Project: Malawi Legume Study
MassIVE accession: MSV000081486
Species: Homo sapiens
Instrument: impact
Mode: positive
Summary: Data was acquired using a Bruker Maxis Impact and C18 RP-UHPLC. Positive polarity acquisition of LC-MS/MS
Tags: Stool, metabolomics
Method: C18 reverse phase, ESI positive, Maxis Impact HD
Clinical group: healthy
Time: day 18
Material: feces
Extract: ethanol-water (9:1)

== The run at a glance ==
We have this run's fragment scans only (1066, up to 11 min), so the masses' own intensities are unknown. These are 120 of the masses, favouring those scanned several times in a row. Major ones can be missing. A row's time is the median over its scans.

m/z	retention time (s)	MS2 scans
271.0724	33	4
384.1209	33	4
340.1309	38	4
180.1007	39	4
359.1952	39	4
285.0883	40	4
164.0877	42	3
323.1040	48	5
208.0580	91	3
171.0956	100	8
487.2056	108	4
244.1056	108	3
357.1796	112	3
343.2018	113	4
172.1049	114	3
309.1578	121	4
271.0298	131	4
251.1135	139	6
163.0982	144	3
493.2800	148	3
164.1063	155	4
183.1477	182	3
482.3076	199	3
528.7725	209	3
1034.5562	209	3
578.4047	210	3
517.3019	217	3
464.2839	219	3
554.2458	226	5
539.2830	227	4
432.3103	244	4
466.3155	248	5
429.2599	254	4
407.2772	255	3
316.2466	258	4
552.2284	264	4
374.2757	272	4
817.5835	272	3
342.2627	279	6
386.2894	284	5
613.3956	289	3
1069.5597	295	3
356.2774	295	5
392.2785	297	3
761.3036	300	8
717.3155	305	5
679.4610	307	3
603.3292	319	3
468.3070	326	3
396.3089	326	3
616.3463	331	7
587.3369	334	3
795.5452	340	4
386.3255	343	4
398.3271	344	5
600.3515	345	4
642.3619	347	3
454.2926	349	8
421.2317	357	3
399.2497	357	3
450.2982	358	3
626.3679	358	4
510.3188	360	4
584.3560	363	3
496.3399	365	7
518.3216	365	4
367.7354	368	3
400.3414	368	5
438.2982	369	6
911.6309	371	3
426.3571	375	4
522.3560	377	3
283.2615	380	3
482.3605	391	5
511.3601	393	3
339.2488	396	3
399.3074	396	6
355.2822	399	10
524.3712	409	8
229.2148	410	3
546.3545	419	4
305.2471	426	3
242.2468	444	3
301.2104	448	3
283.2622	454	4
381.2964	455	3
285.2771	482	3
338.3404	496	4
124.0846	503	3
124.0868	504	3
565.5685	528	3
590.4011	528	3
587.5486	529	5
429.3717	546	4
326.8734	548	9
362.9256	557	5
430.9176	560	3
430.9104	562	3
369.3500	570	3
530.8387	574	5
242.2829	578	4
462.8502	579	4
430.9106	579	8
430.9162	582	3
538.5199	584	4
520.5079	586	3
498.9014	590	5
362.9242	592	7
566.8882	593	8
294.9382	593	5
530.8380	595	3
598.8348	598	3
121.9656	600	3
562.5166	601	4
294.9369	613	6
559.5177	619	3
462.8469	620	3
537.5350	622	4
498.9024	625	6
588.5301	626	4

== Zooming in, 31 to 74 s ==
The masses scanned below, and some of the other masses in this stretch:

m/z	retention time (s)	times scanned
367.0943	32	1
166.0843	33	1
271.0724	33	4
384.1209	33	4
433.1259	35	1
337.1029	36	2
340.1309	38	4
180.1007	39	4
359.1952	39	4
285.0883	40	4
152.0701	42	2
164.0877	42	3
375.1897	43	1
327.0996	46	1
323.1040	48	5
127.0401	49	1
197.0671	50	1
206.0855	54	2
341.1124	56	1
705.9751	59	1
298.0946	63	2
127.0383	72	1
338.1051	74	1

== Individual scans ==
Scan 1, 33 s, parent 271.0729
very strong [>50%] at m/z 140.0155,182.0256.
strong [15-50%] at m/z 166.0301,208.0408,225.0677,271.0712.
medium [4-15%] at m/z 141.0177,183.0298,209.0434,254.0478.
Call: [M+H]+ of C11H14N2O4S, probably 3-(Cystein-S-yl)paracetamol, CC(=O)Nc1ccc(O)c(SCC(N)C(=O)O)c1. Class: Carboxylic acids and derivatives.
Peak assignments:
  m/z 140.0155 C6H6NOS+
  m/z 225.0677 C10H13N2O2S+ loss of CH2O2
  m/z 254.0478 C11H12NO4S+ loss of NH3
Structure candidates for C11H14N2O4S [M+H]+, most likely first:
  0.76 3-(Cystein-S-yl)paracetamol, CC(=O)Nc1ccc(O)c(SCC(N)C(=O)O)c1
  0.24 none of these

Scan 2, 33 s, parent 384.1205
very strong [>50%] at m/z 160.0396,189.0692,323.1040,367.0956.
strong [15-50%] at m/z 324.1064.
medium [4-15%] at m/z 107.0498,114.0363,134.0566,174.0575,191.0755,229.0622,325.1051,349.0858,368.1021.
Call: Formula candidates: C14H23N3NaO6S+ 0.11. Losses from the precursor: NH3 to 367.0956.

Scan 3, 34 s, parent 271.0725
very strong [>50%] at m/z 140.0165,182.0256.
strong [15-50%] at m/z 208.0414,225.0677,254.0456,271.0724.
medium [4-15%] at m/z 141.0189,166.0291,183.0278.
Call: [M+H]+ of C11H14N2O4S, probably 3-(Cystein-S-yl)paracetamol, CC(=O)Nc1ccc(O)c(SCC(N)C(=O)O)c1. Class: Carboxylic acids and derivatives.
Peak assignments:
  m/z 140.0165 C6H6NOS+
  m/z 208.0414 C10H10NO2S+ loss of CH5NO2
  m/z 225.0677 C10H13N2O2S+ loss of CH2O2
  m/z 271.0724 C11H15N2O4S+ precursor
Structure candidates for C11H14N2O4S [M+H]+, most likely first:
  0.76 3-(Cystein-S-yl)paracetamol, CC(=O)Nc1ccc(O)c(SCC(N)C(=O)O)c1
  0.24 none of these

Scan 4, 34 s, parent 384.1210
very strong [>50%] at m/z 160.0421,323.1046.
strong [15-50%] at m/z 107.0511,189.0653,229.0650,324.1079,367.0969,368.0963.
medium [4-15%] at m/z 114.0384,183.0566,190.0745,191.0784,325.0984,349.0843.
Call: Formula candidates: C16H22N3O6S+ 0.43. Losses from the precursor: H2O + NH3 to 349.0843.

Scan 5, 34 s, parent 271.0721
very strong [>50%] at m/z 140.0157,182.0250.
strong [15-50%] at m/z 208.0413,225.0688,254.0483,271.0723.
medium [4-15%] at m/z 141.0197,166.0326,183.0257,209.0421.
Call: Ion C11H15N2O4S+, likely [M+H]+ of C11H14N2O4S; structure open.
Peak assignments:
  m/z 140.0157 C6H6NOS+
  m/z 166.0326 C8H8NOS+
  m/z 208.0413 C10H10NO2S+ loss of CH5NO2
  m/z 225.0688 C10H13N2O2S+ loss of CH2O2
  m/z 254.0483 C11H12NO4S+ loss of NH3
  m/z 271.0723 C11H15N2O4S+ precursor
Structure candidates for C11H14N2O4S [M+H]+, most likely first:
  0.17 3-(Cystein-S-yl)paracetamol, CC(=O)Nc1ccc(O)c(SCC(N)C(=O)O)c1
  0.03 CC(=O)Nc1ccc(SCC(N)C(=O)O)cc1O (in silico)
  0.80 none of these

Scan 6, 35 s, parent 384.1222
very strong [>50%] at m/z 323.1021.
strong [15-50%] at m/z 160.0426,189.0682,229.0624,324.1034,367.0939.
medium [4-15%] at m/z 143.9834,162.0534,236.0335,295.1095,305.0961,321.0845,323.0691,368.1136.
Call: Tentative composition C16H22N3O6S+. A better scan would help confirm this.

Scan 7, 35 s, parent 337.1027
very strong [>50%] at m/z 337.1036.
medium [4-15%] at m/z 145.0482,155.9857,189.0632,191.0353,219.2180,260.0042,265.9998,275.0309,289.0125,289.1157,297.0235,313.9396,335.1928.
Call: Tentative composition C18H18NaO5+. This ion alone may not settle the call.

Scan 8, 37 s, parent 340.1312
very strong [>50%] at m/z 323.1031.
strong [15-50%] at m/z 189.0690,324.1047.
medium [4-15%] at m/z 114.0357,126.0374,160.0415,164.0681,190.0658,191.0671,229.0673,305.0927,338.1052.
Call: Ion C18H18N3O4+, likely [M+H]+ of C18H17N3O4; structure open. A better scan would help confirm this.
Peak assignments:
  m/z 189.0690 C15H9+
  m/z 190.0658 C14H8N+
  m/z 305.0927 C18H13N2O3+ loss of H2O + NH3
  m/z 323.1031 C18H15N2O4+ loss of NH3

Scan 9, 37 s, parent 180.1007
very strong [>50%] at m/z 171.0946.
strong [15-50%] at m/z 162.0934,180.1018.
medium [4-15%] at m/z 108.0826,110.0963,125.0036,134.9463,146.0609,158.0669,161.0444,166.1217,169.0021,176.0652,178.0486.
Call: Tentative composition C10H14NO2+. A better scan would help confirm this. Much of the strong signal is not assigned to this ion.

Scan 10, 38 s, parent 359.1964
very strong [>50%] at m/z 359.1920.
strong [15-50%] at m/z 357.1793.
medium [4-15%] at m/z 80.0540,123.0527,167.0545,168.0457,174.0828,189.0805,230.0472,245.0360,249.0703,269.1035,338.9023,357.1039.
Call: No annotation.

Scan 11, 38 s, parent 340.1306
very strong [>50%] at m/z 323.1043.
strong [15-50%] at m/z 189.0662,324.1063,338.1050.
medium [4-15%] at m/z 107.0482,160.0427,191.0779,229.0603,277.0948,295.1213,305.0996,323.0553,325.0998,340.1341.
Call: Ion C18H18N3O4+, likely [M+H]+ of C18H17N3O4; structure open. A better scan would help confirm this.
Peak assignments:
  m/z 107.0482 C7H7O+
  m/z 189.0662 C10H9N2O2+
  m/z 229.0603 C12H9N2O3+
  m/z 323.1043 C18H15N2O4+ loss of NH3

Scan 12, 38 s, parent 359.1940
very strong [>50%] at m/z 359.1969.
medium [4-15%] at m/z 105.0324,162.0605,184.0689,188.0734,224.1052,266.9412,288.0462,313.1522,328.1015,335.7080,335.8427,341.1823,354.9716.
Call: Losses from the precursor: H2O to 341.1823, C2H6O to 313.1522.

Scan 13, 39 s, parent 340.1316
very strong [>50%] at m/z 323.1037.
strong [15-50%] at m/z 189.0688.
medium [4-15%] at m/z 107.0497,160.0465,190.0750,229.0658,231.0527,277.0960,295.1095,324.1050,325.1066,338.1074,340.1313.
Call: Tentatively CC1(C)SC(CNC(=O)C(N)c2ccc(O)cc2)NC1C(=O)O (C15H21N3O4S, [M+H]+). Class: Carboxylic acids and derivatives.
Peak assignments:
  m/z 107.0497 C7H7O+
  m/z 189.0688 C7H13N2O2S+
  m/z 229.0658 C9H13N2O3S+
  m/z 295.1095 C14H19N2O3S+ loss of CH3NO
  m/z 323.1037 C15H19N2O4S+ loss of NH3
  m/z 340.1313 C15H22N3O4S+ precursor
Structure candidates for C15H21N3O4S [M+H]+, most likely first:
  0.69 CC1(C)SC(CNC(=O)C(N)c2ccc(O)cc2)NC1C(=O)O
  0.31 none of these

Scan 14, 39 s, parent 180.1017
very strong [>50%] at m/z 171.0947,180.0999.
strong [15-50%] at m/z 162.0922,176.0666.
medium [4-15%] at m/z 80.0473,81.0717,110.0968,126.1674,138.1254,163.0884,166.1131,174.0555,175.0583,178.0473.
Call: Losses from the precursor: H2O to 162.0922. By mass alone: 110.0968 C7H12N+.

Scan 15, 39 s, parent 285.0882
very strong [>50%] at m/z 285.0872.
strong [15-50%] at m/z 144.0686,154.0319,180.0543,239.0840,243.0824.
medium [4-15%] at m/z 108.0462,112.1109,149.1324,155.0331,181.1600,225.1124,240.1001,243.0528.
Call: Losses from the precursor: CH2O2 to 239.0840, C2H8NO4P to 144.0686. By mass alone: 149.1324 C11H17+, 112.1109 C7H14N+.

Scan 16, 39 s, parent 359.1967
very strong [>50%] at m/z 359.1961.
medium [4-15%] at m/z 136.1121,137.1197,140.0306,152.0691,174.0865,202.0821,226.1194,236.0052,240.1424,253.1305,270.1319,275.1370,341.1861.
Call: Tentative composition C20H27N2O4+.

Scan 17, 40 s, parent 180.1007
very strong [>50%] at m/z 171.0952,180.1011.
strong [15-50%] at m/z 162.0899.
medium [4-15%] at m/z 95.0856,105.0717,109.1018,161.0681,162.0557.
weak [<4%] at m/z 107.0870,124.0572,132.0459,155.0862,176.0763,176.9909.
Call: Tentative composition C10H14NO2+. A better scan would help confirm this.

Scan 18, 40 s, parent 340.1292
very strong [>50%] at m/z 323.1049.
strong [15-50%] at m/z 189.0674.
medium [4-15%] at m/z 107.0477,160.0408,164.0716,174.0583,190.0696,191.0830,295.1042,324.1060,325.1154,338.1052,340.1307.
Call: Ion C18H18N3O4+, likely [M+H]+ of C18H17N3O4; structure open.
Peak assignments:
  m/z 164.0716 C9H10NO2+
  m/z 189.0674 C10H9N2O2+
  m/z 191.0830 C10H11N2O2+
  m/z 323.1049 C18H15N2O4+ loss of NH3
  m/z 340.1307 C18H18N3O4+ precursor

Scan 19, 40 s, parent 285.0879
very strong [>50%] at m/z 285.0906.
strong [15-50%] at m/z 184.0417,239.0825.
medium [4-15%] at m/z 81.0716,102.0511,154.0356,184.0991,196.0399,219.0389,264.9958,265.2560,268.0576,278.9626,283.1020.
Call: Formula candidates: C10H18N2NaO4S+ 0.11. Losses from the precursor: CH2O2 to 239.0825.

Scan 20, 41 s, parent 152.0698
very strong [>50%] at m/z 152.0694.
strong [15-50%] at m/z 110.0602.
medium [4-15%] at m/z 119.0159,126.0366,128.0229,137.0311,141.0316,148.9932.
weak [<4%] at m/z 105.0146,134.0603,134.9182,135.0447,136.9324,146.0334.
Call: Ion C8H10NO2+, likely [M+H]+ of C8H9NO2; structure open.

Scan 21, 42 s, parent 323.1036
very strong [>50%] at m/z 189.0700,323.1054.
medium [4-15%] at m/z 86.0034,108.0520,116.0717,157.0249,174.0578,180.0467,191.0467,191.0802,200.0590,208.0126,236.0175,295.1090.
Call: Ion C15H19N2O4S+, likely [M+H]+ of C15H18N2O4S; structure open. A better scan would help confirm this.
Peak assignments:
  m/z 116.0717 C5H10NO2+
  m/z 157.0249 C5H5N2O4+
  m/z 174.0578 C7H12NO2S+
  m/z 180.0467 C9H10NOS+
  m/z 189.0700 C7H13N2O2S+
  m/z 191.0467 C9H7N2O3+
  m/z 191.0802 C10H11N2O2+
  m/z 295.1090 C14H19N2O3S+ loss of CO
  m/z 323.1054 C15H19N2O4S+ precursor

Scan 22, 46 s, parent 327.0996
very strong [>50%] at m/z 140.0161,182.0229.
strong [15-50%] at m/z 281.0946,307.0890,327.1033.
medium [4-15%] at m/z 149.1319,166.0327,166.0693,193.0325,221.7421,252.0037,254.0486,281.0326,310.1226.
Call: Formula candidates: C14H19N2O5S+ 0.13. Losses from the precursor: CH2O2 to 281.0946.

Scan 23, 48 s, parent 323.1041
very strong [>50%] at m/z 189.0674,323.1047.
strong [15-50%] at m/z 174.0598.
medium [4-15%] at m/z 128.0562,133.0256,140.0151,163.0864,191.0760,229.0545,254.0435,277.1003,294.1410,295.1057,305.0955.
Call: Ion C15H19N2O4S+, likely [M+H]+ of C15H18N2O4S; structure open. A better scan would help confirm this.
Peak assignments:
  m/z 133.0256 C3H5N2O4+
  m/z 163.0864 C9H11N2O+
  m/z 174.0598 C7H12NO2S+
  m/z 189.0674 C10H9N2O2+
  m/z 229.0545 C10H13O4S+ loss of C5H6N2
  m/z 277.1003 C14H17N2O2S+ loss of CH2O2
  m/z 305.0955 C15H17N2O3S+ loss of H2O
  m/z 323.1047 C15H19N2O4S+ precursor

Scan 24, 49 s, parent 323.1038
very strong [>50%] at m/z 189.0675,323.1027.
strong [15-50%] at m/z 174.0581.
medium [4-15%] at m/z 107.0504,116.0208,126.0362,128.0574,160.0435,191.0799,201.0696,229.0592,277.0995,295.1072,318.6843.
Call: Losses from the precursor: CH2O2 to 277.0995. By mass alone: 107.0504 C7H7O+.

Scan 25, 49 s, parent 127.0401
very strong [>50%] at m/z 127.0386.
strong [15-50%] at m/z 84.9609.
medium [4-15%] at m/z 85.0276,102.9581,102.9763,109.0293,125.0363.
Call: Tentative composition C6H7O3+. A better scan would help confirm this.

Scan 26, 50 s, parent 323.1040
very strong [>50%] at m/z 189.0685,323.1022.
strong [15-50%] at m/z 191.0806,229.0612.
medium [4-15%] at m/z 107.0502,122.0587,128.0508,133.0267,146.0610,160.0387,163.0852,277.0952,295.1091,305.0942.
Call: Losses from the precursor: H2O to 305.0942, CO to 295.1091. By mass alone: 128.0508 C9H6N+, 107.0502 C7H7O+.

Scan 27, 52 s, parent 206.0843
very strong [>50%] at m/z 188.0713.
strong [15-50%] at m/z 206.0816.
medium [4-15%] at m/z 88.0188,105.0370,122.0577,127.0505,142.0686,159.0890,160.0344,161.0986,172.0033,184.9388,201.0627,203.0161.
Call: Tentative composition C8H16NO3S+. A better scan would help confirm this.

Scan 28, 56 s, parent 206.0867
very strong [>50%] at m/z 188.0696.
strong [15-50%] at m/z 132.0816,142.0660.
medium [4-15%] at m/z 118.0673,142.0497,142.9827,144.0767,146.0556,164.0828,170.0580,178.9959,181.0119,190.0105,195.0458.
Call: By mass alone: 132.0816 C9H10N+.

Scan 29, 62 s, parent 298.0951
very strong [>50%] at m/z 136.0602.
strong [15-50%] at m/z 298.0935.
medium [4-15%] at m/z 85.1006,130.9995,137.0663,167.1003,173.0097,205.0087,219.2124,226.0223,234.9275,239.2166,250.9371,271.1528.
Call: Tentatively 5'-methylthioadenosine, CSCC1OC(n2cnc3c(N)ncnc32)C(O)C1O (C11H15N5O3S, [M+H]+). A better scan would help confirm this.
Peak assignments:
  m/z 85.1006 C6H13+
  m/z 298.0935 C11H16N5O3S+ precursor
Structure candidates for C11H15N5O3S [M+H]+, most likely first:
  0.51 5'-methylthioadenosine, CSCC1OC(n2cnc3c(N)ncnc32)C(O)C1O
  0.12 CSC1C(O)C(CO)OC1n1cnc2c(N)ncnc21
  0.05 CC1(n2cnc3c(N)ncnc32)OC(CO)C(O)C1S
  0.32 none of these

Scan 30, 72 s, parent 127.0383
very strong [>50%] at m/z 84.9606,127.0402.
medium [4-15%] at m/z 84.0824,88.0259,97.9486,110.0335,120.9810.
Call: Likely inorganic or metal-containing ion.

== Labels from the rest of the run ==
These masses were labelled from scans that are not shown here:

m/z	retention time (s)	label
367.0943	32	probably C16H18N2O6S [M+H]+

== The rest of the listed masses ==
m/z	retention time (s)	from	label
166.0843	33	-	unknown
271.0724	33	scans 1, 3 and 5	likely 3-(Cystein-S-yl)paracetamol, C11H14N2O4S [M+H]+
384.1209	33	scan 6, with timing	probably [M+NH4]+ of the molecule that gives 367.0943 (C16H18N2O6S)
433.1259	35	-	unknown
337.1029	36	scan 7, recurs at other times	tentatively C18H18NaO5+ (perhaps background, or a peak's tail)
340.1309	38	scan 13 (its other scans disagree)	tentatively CC1(C)SC(CNC(=O)C(N)c2ccc(O)cc2)NC1C(=O)O, C15H21N3O4S [M+H]+
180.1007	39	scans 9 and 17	tentatively C10H14NO2+ (the spectrum may be mixed)
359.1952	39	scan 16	tentatively C20H27N2O4+
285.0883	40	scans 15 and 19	unknown
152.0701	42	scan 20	probably C8H9NO2 [M+H]+
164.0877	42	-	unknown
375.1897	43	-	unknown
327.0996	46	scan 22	unknown
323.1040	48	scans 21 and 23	probably C15H18N2O4S [M+H]+
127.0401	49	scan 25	tentatively C6H7O3+
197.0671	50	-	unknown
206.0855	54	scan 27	tentatively C8H16NO3S+
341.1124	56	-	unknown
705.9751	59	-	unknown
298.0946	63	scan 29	tentatively 5'-methylthioadenosine, C11H15N5O3S [M+H]+
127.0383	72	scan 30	probably an inorganic or metal-containing ion
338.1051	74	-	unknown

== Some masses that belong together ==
- At 32 s, 2 masses probably come from one molecule, C16H18N2O6S: 367.0943 [M+H]+ and 384.1209 [M+NH4]+.